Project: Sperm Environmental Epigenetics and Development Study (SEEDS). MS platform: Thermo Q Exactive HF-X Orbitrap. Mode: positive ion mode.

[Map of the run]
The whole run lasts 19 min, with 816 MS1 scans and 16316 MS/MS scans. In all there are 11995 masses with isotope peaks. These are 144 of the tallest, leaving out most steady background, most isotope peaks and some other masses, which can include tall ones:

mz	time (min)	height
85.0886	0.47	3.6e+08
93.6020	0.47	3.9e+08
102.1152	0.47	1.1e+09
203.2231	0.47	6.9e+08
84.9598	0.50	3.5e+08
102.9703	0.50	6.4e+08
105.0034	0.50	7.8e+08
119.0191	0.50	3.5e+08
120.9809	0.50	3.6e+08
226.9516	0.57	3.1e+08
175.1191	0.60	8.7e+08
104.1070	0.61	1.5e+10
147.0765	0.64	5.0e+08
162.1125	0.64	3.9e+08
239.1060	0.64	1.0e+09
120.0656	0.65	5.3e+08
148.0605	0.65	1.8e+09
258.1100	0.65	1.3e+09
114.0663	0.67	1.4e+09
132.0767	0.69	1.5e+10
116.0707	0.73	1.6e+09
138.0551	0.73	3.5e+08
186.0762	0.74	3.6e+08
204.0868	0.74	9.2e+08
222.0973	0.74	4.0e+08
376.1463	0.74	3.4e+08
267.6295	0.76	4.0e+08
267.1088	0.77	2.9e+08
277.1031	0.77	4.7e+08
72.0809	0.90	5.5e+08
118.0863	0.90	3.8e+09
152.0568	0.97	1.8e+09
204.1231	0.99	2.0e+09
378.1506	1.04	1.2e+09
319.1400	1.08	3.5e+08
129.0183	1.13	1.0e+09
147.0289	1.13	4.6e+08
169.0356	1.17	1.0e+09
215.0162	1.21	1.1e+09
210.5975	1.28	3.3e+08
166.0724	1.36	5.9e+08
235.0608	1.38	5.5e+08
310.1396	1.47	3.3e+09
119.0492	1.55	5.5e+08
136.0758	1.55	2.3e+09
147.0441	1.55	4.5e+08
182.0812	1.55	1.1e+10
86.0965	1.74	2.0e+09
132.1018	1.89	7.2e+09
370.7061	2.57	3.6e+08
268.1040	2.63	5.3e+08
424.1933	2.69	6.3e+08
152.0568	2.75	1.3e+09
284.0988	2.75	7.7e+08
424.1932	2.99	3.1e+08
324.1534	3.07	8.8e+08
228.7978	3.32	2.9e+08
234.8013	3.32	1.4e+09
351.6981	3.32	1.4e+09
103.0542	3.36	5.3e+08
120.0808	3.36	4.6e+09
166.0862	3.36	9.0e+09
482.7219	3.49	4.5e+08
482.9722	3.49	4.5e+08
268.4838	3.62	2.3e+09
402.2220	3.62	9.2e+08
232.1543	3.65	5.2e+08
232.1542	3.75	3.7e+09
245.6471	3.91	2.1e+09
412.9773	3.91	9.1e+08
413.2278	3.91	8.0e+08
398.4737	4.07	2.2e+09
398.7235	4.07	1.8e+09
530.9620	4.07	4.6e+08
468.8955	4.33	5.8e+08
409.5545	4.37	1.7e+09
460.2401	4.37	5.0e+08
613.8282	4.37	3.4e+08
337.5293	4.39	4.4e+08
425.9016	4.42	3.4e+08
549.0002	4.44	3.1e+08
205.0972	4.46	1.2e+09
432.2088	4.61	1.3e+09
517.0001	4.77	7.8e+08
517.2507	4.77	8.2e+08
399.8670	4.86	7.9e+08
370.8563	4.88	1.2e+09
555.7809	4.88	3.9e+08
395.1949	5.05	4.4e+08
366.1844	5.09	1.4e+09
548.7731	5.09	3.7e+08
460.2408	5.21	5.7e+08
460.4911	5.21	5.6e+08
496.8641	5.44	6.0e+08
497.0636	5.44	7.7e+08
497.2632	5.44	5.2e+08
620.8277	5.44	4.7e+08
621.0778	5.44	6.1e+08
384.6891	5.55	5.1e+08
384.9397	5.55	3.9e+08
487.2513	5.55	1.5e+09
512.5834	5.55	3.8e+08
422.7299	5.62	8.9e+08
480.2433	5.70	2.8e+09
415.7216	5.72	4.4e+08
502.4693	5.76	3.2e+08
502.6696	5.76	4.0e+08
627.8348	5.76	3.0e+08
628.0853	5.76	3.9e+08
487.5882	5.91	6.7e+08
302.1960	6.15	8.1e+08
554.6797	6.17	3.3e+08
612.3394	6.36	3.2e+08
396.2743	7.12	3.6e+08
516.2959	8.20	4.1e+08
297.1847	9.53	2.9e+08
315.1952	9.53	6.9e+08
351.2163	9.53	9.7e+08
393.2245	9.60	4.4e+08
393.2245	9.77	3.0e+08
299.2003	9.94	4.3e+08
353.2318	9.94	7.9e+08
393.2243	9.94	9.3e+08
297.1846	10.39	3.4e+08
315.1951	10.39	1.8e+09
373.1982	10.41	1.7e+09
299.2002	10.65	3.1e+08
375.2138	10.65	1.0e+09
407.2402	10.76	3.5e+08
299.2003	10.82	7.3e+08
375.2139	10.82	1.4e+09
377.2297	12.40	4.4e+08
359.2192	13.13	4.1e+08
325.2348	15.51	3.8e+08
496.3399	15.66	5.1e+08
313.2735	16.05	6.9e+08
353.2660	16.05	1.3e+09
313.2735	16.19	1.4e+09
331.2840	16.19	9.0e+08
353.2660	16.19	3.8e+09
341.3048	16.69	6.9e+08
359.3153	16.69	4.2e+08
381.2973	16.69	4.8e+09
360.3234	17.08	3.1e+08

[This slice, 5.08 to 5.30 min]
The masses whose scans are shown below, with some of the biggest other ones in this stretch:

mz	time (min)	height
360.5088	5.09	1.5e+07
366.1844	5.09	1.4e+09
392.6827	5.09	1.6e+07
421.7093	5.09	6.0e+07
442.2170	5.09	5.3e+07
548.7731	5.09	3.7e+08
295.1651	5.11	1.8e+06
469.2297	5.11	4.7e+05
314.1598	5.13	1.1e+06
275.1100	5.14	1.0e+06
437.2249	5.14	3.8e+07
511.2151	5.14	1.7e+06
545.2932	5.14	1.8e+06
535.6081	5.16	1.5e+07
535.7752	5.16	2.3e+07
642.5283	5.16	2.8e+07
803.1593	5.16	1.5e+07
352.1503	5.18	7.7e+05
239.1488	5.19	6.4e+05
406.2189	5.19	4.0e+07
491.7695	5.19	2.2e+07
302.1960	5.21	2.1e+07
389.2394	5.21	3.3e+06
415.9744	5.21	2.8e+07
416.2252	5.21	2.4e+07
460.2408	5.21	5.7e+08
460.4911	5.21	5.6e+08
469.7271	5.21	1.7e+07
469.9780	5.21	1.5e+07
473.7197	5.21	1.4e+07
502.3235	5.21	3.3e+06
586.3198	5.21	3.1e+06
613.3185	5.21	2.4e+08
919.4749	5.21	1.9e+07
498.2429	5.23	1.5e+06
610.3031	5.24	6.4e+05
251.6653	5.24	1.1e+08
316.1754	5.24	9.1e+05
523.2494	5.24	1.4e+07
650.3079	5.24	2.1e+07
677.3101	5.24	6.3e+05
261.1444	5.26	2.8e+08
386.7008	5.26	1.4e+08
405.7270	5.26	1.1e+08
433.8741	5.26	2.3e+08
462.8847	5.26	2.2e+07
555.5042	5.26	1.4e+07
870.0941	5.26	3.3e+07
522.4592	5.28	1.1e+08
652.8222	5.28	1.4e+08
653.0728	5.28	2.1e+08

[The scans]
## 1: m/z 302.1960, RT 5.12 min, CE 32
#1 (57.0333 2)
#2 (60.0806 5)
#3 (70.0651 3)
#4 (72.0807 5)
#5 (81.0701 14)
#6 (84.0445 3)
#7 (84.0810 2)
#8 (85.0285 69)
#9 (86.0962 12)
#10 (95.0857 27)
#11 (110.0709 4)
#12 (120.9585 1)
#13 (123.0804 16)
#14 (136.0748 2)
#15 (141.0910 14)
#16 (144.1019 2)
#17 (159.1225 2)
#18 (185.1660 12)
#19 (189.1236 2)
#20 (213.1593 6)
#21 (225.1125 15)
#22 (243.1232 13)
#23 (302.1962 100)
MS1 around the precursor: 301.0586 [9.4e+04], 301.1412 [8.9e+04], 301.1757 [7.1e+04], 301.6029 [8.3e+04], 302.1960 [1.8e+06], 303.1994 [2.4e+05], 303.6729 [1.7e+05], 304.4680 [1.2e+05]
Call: acylcarnitine; CAR 8:1;O; C15H27NO5; [M+H]+. Only the carbons, unsaturation and extra oxygens of the chain are known.
Peak assignments:
- 60.0806 = C3H10N+
- 72.0807 = C4H10N+
- 81.0701 = C6H9+
- 84.0445 = C4H6NO+
- 85.0285 = C4H5O2+
- 86.0962 = C5H12N+
- 95.0857 = C7H11+
- 123.0804 = C8H11O+ (loss of C7H17NO4)
- 141.0910 = C8H13O2+ (loss of C7H15NO3)
- 225.1125 = C12H17O4+
- 243.1232 = C12H19O5+ (loss of C3H9N)
- 302.1962 = precursor

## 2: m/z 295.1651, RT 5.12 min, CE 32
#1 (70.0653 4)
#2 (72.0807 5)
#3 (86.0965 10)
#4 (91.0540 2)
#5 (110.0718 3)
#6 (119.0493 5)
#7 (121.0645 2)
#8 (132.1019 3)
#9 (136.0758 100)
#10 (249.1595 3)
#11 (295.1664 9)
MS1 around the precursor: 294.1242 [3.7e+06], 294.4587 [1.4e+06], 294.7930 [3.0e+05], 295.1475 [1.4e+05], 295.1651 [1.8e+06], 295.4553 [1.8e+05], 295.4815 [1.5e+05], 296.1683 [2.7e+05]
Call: H-Tyr-Leu-OH, CC(C)CC(NC(=O)C(N)Cc1ccc(O)cc1)C(=O)O or a close isomer (C15H22N2O4, [M+H]+). (p = 0.92). Likely class: Carboxylic acids and derivatives.
Peak assignments:
- 72.0807 = C4H10N+
- 86.0965 = C5H12N+
- 119.0493 = C8H7O+ (loss of C7H16N2O3)
- 136.0758 = C8H10NO+ (loss of C7H13NO3)
- 295.1664 = precursor
Chance of each structure for C15H22N2O4 [M+H]+:
- 0.39 H-Tyr-Leu-OH, CC(C)CC(NC(=O)C(N)Cc1ccc(O)cc1)C(=O)O
- 0.09 H-Tyr-Ile-OH, CCC(C)C(NC(=O)C(N)Cc1ccc(O)cc1)C(=O)O
- 0.52 not listed

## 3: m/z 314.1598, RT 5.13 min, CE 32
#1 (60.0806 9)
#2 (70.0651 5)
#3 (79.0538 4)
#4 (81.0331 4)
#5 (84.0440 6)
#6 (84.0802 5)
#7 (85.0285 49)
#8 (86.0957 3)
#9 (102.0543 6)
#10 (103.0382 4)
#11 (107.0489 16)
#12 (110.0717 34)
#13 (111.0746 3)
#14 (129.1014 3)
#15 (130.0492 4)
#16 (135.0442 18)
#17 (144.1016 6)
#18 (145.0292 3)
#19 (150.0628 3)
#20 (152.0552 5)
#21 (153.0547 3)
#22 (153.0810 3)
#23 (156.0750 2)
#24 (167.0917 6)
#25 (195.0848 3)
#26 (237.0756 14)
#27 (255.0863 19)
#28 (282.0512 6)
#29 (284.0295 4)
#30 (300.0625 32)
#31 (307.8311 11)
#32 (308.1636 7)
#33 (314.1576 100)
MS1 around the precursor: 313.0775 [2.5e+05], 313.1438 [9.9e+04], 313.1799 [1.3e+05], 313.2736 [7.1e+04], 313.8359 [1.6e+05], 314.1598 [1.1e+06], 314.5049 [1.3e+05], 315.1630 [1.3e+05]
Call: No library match. No confident formula. Mass differences fit C3H9N to 255.0863. Low-mass fragments fit 167.0917 C6H15O5+, 153.0547 C8H9O3+, 110.0717 C5H8N3+, 107.0489 C7H7O+, 85.0285 C4H5O2+, 84.0802 C5H10N+, 84.0440 C4H6NO+, 79.0538 C6H7+, 70.0651 C4H8N+, 60.0806 C3H10N+. Often a marker: 110.0717 (histidine immonium), 85.0285 (the acylcarnitine marker); isomers are possible.

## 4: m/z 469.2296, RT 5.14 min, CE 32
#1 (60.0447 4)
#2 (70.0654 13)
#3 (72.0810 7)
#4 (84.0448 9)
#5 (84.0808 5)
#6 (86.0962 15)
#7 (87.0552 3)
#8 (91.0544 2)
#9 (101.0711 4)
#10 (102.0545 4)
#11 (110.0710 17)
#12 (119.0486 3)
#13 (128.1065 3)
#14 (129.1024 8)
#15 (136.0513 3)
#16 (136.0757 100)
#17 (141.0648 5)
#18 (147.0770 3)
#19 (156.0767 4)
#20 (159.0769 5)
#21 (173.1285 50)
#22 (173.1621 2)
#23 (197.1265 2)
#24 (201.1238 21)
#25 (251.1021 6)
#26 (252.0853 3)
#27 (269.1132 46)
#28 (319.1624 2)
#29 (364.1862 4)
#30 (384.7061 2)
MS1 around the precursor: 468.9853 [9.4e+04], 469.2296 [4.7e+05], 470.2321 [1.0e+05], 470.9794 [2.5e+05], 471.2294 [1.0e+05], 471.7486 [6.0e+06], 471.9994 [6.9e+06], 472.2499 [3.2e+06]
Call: Likely formula C21H32N4O8 ([M+H]+, ion C21H33N4O8+). (p = 0.98). Likely class: Polypeptides.
Peak assignments:
- 60.0447 = C2H6NO+
- 70.0654 = C4H8N+
- 72.0810 = C4H10N+
- 84.0448 = C4H6NO+
- 84.0808 = C5H10N+
- 86.0962 = C5H12N+
- 101.0711 = C4H9N2O+
- 110.0710 = C5H8N3+
- 129.1024 = C6H13N2O+
- 136.0757 = C8H10NO+
- 159.0769 = C6H11N2O3+
- 173.1285 = C8H17N2O2+
- 201.1238 = C9H17N2O3+
- 251.1021 = C12H15N2O4+
- 269.1132 = C12H17N2O5+

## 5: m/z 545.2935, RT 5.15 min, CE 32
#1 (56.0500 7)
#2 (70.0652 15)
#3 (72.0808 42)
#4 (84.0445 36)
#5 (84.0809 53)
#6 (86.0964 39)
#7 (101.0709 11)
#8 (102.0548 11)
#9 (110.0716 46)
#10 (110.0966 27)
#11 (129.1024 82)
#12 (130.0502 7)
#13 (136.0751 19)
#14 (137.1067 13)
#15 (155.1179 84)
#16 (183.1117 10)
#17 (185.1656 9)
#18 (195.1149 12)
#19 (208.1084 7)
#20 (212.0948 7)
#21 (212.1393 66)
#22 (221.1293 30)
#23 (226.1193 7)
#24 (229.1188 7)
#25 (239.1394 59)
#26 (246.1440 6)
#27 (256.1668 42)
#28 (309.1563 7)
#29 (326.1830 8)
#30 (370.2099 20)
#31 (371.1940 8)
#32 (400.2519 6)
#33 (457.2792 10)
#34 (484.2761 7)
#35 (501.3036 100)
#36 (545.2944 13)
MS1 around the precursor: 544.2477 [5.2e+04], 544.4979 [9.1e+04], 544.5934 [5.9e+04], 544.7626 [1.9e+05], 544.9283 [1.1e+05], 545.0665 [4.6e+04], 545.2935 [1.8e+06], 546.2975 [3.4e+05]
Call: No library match. Formula candidates: C23H41N6O9+, score 0.22. Mass differences fit CO2 to 501.3036. Low-mass fragments fit 155.1179 C8H15N2O+, 130.0502 C5H8NO3+, 129.1024 C6H13N2O+, 110.0966 C7H12N+, 110.0716 C5H8N3+, 102.0548 C4H8NO2+, 101.0709 C4H9N2O+, 86.0964 C5H12N+, 84.0809 C5H10N+, 84.0445 C4H6NO+, 72.0808 C4H10N+, 70.0652 C4H8N+, 56.0500 C3H6N+. Often a marker: 110.0716 (histidine immonium), 86.0964 (leucine or isoleucine immonium), 84.0809 (lysine or pipecolate immonium); isomers are possible.

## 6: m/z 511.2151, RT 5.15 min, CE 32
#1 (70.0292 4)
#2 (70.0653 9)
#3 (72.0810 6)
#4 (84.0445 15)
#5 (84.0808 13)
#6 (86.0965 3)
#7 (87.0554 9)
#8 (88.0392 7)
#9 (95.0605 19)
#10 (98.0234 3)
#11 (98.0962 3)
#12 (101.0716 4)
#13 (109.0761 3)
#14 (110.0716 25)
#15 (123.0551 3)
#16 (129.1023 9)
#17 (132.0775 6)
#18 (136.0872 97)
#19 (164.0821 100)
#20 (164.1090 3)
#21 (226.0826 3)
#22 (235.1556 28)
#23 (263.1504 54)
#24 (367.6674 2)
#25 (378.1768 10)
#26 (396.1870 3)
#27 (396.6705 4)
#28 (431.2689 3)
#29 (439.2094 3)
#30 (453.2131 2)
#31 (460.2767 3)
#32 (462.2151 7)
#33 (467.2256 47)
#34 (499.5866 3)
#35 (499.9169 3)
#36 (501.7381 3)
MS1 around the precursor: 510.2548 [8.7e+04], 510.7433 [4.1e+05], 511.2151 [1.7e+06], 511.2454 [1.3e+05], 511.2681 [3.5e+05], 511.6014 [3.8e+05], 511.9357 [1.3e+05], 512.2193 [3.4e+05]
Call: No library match. Formula candidates: C21H31N6O9+, score 0.31. Mass differences fit CO2 to 467.2256. Low-mass fragments fit 136.0872 C7H10N3+, 129.1023 C6H13N2O+, 110.0716 C5H8N3+, 95.0605 C5H7N2+, 88.0392 C3H6NO2+, 87.0554 C3H7N2O+, 84.0808 C5H10N+, 84.0445 C4H6NO+, 72.0810 C4H10N+, 70.0653 C4H8N+. Often a marker: 110.0716 (histidine immonium); isomers are possible.

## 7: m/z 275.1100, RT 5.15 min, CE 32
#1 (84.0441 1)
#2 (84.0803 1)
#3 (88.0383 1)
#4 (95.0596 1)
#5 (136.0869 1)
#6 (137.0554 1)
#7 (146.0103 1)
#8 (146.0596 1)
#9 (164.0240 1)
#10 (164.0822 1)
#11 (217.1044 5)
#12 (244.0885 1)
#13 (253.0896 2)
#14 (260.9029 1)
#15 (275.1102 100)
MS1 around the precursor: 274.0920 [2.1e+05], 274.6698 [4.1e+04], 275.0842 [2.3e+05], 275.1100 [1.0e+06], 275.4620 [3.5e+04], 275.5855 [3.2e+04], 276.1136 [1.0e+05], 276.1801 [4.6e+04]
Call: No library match. No confident formula. Low-mass fragments fit 136.0869 C7H10N3+, 84.0803 C5H10N+, 84.0441 C4H6NO+. Often a marker: 84.0803 (lysine or pipecolate immonium), 84.0441 (glutamate or glutamine fragment); isomers are possible.

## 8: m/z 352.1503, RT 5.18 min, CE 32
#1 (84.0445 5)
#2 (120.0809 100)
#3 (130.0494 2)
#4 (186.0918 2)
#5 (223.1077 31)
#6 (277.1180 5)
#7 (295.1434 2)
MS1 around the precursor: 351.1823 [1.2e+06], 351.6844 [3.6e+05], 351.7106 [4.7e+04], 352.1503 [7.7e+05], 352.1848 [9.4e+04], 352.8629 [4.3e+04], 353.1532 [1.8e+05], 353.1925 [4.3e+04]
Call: Likely formula C16H21N3O6 ([M+H]+, ion C16H22N3O6+). (p = 0.97). Likely class: Carboxylic acids and derivatives.
Peak assignments:
- 84.0445 = C4H6NO+
- 120.0809 = C8H10N+
- 223.1077 = C11H15N2O3+ (loss of C5H7NO3)
- 277.1180 = C14H17N2O4+ (loss of C2H5NO2)
Chance of each structure for C16H21N3O6 [M+H]+:
- 0.20 NC(CCC(=O)NC(Cc1ccccc1)C(=O)NCC(=O)O)C(=O)O (in silico)
- 0.04 Glu-Phe-Gly, NC(CCC(=O)O)C(=O)NC(Cc1ccccc1)C(=O)NCC(=O)O
- 0.03 Gly-Phe-Glu, NCC(=O)NC(Cc1ccccc1)C(=O)NC(CCC(=O)O)C(=O)O
- 0.73 not listed

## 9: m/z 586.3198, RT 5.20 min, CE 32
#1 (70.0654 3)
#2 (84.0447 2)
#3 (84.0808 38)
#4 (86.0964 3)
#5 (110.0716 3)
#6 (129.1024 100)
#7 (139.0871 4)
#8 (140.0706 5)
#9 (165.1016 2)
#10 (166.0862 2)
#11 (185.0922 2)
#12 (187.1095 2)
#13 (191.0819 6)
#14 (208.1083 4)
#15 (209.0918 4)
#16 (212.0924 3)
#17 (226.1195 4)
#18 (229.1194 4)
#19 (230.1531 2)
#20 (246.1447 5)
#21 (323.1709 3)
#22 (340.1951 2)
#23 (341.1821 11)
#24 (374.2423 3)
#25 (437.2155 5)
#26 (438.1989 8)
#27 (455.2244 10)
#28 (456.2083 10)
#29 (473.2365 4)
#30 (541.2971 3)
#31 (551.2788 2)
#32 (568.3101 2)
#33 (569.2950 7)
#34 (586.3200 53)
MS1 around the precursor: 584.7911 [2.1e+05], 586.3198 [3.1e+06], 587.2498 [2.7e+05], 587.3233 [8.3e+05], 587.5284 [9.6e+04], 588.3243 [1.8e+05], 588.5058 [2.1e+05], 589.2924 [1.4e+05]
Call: Likely formula C25H43N7O9 ([M+H]+, ion C25H44N7O9+). (p = 0.98).
Peak assignments:
- 84.0808 = C5H10N+
- 129.1024 = C6H13N2O+
- 140.0706 = C7H10NO2+
- 191.0819 = C10H11N2O2+
- 208.1083 = C10H14N3O2+
- 226.1195 = C10H16N3O3+
- 246.1447 = C10H20N3O4+
- 437.2155 = C19H29N6O6+ (loss of C6H15NO3)
- 438.1989 = C19H28N5O7+ (loss of C6H16N2O2)
- 455.2244 = C19H31N6O7+ (loss of C6H13NO2)
- 456.2083 = C19H30N5O8+ (loss of C6H14N2O)
- 473.2365 = C19H33N6O8+ (loss of C6H11NO)
- 569.2950 = C25H41N6O9+ (loss of NH3)
- 586.3200 = precursor

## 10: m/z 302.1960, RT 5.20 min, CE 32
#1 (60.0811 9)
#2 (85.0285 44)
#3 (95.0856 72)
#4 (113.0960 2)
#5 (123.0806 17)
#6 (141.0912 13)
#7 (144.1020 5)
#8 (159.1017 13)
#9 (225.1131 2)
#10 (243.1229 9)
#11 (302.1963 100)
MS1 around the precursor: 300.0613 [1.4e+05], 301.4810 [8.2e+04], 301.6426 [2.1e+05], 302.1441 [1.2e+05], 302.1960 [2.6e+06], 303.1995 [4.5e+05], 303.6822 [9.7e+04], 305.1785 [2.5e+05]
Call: CAR 8:1;O, C15H27NO5, [M+H]+; acylcarnitine by its class-specific fragments.
Peak assignments:
- 60.0811 = C3H10N+
- 85.0285 = C4H5O2+
- 95.0856 = C7H11+
- 123.0806 = C8H11O+ (loss of C7H17NO4)
- 141.0912 = C8H13O2+ (loss of C7H15NO3)
- 144.1020 = C7H14NO2+ (loss of C8H14O3)
- 159.1017 = C8H15O3+ (loss of C7H13NO2)
- 243.1229 = C12H19O5+ (loss of C3H9N)
- 302.1963 = precursor

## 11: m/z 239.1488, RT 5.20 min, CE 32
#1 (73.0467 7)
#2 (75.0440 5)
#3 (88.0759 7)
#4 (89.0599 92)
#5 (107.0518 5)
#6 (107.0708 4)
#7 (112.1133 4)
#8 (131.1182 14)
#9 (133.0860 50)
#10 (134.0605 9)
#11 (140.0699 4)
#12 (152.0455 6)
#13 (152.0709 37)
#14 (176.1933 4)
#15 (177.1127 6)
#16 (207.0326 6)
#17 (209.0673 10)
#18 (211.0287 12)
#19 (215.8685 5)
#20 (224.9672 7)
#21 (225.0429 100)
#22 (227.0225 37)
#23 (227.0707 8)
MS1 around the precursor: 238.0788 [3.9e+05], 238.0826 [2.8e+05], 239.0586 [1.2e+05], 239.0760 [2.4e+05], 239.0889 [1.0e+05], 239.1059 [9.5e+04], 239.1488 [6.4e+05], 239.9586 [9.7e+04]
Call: Ion formula probably C10H23O6+.

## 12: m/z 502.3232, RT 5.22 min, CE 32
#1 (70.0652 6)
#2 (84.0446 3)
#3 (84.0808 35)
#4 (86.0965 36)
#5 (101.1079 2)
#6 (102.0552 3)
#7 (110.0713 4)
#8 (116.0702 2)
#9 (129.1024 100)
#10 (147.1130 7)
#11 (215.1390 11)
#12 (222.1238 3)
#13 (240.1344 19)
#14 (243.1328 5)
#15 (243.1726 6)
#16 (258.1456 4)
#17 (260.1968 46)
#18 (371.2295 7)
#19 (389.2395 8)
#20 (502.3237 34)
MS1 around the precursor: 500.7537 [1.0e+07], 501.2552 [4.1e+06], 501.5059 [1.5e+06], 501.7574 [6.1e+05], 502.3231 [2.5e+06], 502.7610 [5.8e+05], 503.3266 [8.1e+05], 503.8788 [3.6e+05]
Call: Likely formula C23H43N5O7 ([M+H]+, ion C23H44N5O7+). (p = 0.95). Likely class: Polypeptides.
Peak assignments:
- 70.0652 = C4H8N+
- 84.0808 = C5H10N+
- 86.0965 = C5H12N+
- 110.0713 = C5H8N3+
- 129.1024 = C6H13N2O+
- 147.1130 = C6H15N2O2+
- 215.1390 = C10H19N2O3+
- 240.1344 = C11H18N3O3+
- 260.1968 = C12H26N3O3+
- 371.2295 = C17H31N4O5+ (loss of C6H13NO2)
- 389.2395 = C17H33N4O6+ (loss of C6H11NO)
- 502.3237 = precursor

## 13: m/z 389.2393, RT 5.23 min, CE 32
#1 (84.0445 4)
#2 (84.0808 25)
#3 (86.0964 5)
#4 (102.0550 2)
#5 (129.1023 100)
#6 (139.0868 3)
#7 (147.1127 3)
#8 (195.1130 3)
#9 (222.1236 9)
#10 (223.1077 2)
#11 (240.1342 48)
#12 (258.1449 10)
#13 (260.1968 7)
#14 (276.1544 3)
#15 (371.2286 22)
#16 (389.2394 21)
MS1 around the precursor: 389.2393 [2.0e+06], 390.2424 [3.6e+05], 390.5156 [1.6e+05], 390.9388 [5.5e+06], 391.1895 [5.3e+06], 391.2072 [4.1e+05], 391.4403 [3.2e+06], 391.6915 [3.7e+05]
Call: [M+H]+ of C17H32N4O6; a weak lead is Glu-Lys-Leu, CC(C)CC(NC(=O)C(CCCCN)NC(=O)C(N)CCC(=O)O)C(=O)O or something close to it. (p = 0.51). Likely class: Polypeptides.
Peak assignments:
- 84.0808 = C5H10N+
- 86.0964 = C5H12N+
- 129.1023 = C6H13N2O+
- 240.1342 = C11H18N3O3+ (loss of C6H15NO3)
- 258.1449 = C11H20N3O4+ (loss of C6H13NO2)
- 260.1968 = C12H26N3O3+ (loss of C5H7NO3)
- 371.2286 = C17H31N4O5+ (loss of H2O)
- 389.2394 = precursor
Chance of each structure for C17H32N4O6 [M+H]+:
- 0.08 Glu-Lys-Leu, CC(C)CC(NC(=O)C(CCCCN)NC(=O)C(N)CCC(=O)O)C(=O)O
- 0.05 Glu-Lys-Ile, CCC(C)C(NC(=O)C(CCCCN)NC(=O)C(N)CCC(=O)O)C(=O)O
- 0.87 not listed

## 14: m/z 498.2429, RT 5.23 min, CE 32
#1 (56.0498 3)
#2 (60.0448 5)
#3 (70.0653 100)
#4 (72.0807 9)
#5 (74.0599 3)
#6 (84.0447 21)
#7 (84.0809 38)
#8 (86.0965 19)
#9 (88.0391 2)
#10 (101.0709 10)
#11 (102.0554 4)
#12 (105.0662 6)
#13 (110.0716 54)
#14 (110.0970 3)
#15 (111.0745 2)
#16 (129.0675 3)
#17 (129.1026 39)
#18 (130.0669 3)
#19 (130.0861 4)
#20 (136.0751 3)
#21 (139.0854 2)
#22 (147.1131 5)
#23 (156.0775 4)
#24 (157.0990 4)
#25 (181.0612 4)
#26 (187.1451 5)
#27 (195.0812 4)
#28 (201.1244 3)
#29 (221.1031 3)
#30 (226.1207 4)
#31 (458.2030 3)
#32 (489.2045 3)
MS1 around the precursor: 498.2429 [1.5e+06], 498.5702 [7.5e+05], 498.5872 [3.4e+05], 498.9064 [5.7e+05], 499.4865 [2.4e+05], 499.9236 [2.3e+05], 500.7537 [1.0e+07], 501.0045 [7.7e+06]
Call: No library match. No confident formula. Low-mass fragments fit 147.1131 C6H15N2O2+, 129.1026 C6H13N2O+, 110.0716 C5H8N3+, 105.0662 C3H9N2O2+, 101.0709 C4H9N2O+, 86.0965 C5H12N+, 84.0809 C5H10N+, 84.0447 C4H6NO+, 72.0807 C4H10N+, 70.0653 C4H8N+, 60.0448 C2H6NO+. Often a marker: 110.0716 (histidine immonium), 86.0965 (leucine or isoleucine immonium), 84.0809 (lysine or pipecolate immonium); isomers are possible. The spectrum may be mixed.

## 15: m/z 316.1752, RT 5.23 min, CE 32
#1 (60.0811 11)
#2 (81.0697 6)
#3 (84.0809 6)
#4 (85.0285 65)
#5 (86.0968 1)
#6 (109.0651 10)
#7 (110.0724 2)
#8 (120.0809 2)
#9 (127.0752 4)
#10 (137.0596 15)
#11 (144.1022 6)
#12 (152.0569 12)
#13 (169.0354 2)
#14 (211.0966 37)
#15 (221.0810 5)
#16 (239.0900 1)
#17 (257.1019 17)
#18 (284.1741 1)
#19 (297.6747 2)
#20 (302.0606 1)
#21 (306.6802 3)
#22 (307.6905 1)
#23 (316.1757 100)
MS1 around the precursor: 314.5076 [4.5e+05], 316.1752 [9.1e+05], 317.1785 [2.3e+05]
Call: Level 3: CAR 8:2;O2 | C15H25NO6 | [M+H]+. Only the carbons, unsaturation and extra oxygens of the chain are known.
Peak assignments:
- 60.0811 = C3H10N+
- 81.0697 = C6H9+
- 84.0809 = C5H10N+
- 85.0285 = C4H5O2+
- 109.0651 = C7H9O+
- 127.0752 = C7H11O2+ (loss of C8H15NO4)
- 137.0596 = C8H9O2+ (loss of C7H17NO4)
- 144.1022 = C7H14NO2+ (loss of C8H12O4)
- 211.0966 = C11H15O4+ (loss of C4H11NO2)
- 221.0810 = C12H13O4+
- 257.1019 = C12H17O6+ (loss of C3H9N)
- 316.1757 = precursor

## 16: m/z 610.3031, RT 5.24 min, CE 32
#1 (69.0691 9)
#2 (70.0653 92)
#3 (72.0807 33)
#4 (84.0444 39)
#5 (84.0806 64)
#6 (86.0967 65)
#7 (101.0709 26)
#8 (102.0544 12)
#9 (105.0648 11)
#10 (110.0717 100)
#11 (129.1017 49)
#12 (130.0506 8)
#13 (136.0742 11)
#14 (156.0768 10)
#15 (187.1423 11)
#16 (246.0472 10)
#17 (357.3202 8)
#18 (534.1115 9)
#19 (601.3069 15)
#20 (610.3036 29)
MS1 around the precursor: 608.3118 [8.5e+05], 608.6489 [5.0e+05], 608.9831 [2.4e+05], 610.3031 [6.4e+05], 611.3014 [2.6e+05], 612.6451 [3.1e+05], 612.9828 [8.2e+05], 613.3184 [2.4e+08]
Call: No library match. No confident formula. Low-mass fragments fit 156.0768 C6H10N3O2+, 130.0506 C5H8NO3+, 110.0717 C5H8N3+, 102.0544 C4H8NO2+, 101.0709 C4H9N2O+, 86.0967 C5H12N+, 84.0806 C5H10N+, 84.0444 C4H6NO+, 72.0807 C4H10N+, 70.0653 C4H8N+. Often a marker: 110.0717 (histidine immonium), 86.0967 (leucine or isoleucine immonium), 84.0806 (lysine or pipecolate immonium); isomers are possible.

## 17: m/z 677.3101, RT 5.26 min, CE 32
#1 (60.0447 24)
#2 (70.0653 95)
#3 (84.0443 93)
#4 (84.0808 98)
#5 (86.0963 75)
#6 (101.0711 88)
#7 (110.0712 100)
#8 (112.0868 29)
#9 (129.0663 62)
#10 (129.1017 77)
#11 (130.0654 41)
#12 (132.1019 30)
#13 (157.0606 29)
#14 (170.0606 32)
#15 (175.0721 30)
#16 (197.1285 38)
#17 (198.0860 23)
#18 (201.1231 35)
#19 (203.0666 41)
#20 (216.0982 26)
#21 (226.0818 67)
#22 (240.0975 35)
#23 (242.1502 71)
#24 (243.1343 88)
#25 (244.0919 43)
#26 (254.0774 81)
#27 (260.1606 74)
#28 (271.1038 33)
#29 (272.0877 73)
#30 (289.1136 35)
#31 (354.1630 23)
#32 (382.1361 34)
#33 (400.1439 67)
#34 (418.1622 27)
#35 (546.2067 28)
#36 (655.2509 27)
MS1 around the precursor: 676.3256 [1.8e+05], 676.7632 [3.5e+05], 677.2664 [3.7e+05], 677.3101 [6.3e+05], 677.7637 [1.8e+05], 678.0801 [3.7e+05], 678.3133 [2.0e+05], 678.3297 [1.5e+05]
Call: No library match. No confident formula. Low-mass fragments fit 157.0606 C6H9N2O3+, 132.1019 C6H14NO2+, 130.0654 C9H8N+, 129.0663 C5H9N2O2+, 112.0868 C5H10N3+, 110.0712 C5H8N3+, 101.0711 C4H9N2O+, 86.0963 C5H12N+, 84.0808 C5H10N+, 84.0443 C4H6NO+, 70.0653 C4H8N+, 60.0447 C2H6NO+. Often a marker: 130.0654 (indole methylene), 110.0712 (histidine immonium), 86.0963 (leucine or isoleucine immonium); isomers are possible. The spectrum may be mixed.

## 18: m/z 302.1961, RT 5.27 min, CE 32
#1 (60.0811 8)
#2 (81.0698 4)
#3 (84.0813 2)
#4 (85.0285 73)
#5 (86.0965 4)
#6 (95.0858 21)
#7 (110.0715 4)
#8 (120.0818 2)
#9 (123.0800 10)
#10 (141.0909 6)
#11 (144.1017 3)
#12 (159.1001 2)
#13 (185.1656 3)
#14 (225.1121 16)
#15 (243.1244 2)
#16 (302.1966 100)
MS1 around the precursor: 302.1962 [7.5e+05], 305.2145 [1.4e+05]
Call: Fragments are those of a acylcarnitine. Mass fits CAR 8:1;O, C15H27NO5, as [M+H]+. Only the carbons, unsaturation and extra oxygens of the chain are known.
Peak assignments:
- 60.0811 = C3H10N+
- 81.0698 = C6H9+
- 85.0285 = C4H5O2+
- 86.0965 = C5H12N+
- 95.0858 = C7H11+
- 123.0800 = C8H11O+ (loss of C7H17NO4)
- 141.0909 = C8H13O2+ (loss of C7H15NO3)
- 144.1017 = C7H14NO2+ (loss of C8H14O3)
- 225.1121 = C12H17O4+
- 302.1966 = precursor

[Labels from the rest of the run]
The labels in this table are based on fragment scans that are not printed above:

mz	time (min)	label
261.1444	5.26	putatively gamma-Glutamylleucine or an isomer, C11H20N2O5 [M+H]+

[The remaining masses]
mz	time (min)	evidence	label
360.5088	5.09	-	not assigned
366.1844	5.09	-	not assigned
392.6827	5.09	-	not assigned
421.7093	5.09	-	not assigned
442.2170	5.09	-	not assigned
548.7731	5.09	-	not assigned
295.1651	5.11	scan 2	H-Tyr-Leu-OH or an isomer, C15H22N2O4 [M+H]+
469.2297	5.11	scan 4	probably C21H32N4O8 [M+H]+
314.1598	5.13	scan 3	not assigned
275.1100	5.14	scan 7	not assigned
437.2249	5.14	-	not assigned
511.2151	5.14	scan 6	not assigned
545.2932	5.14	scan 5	not assigned
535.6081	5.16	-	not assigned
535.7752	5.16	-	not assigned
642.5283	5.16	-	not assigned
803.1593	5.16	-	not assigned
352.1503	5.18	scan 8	probably C16H21N3O6 [M+H]+
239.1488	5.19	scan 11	tentatively C10H23O6+
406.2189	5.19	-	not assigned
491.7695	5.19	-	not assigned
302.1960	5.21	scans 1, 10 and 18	CAR 8:1;O, C15H27NO5 [M+H]+
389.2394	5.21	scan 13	tentatively Glu-Lys-Leu or an isomer, C17H32N4O6 [M+H]+
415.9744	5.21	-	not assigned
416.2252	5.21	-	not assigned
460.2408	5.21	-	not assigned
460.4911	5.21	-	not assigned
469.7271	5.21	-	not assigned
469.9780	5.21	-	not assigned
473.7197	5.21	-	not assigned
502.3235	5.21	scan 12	probably C23H43N5O7 [M+H]+
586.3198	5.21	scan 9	probably C25H43N7O9 [M+H]+
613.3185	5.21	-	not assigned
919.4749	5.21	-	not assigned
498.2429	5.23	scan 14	not assigned
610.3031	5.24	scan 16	not assigned
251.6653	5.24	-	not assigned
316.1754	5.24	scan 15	CAR 8:2;O2, C15H25NO6 [M+H]+
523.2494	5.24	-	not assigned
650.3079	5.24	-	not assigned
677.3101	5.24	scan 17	not assigned
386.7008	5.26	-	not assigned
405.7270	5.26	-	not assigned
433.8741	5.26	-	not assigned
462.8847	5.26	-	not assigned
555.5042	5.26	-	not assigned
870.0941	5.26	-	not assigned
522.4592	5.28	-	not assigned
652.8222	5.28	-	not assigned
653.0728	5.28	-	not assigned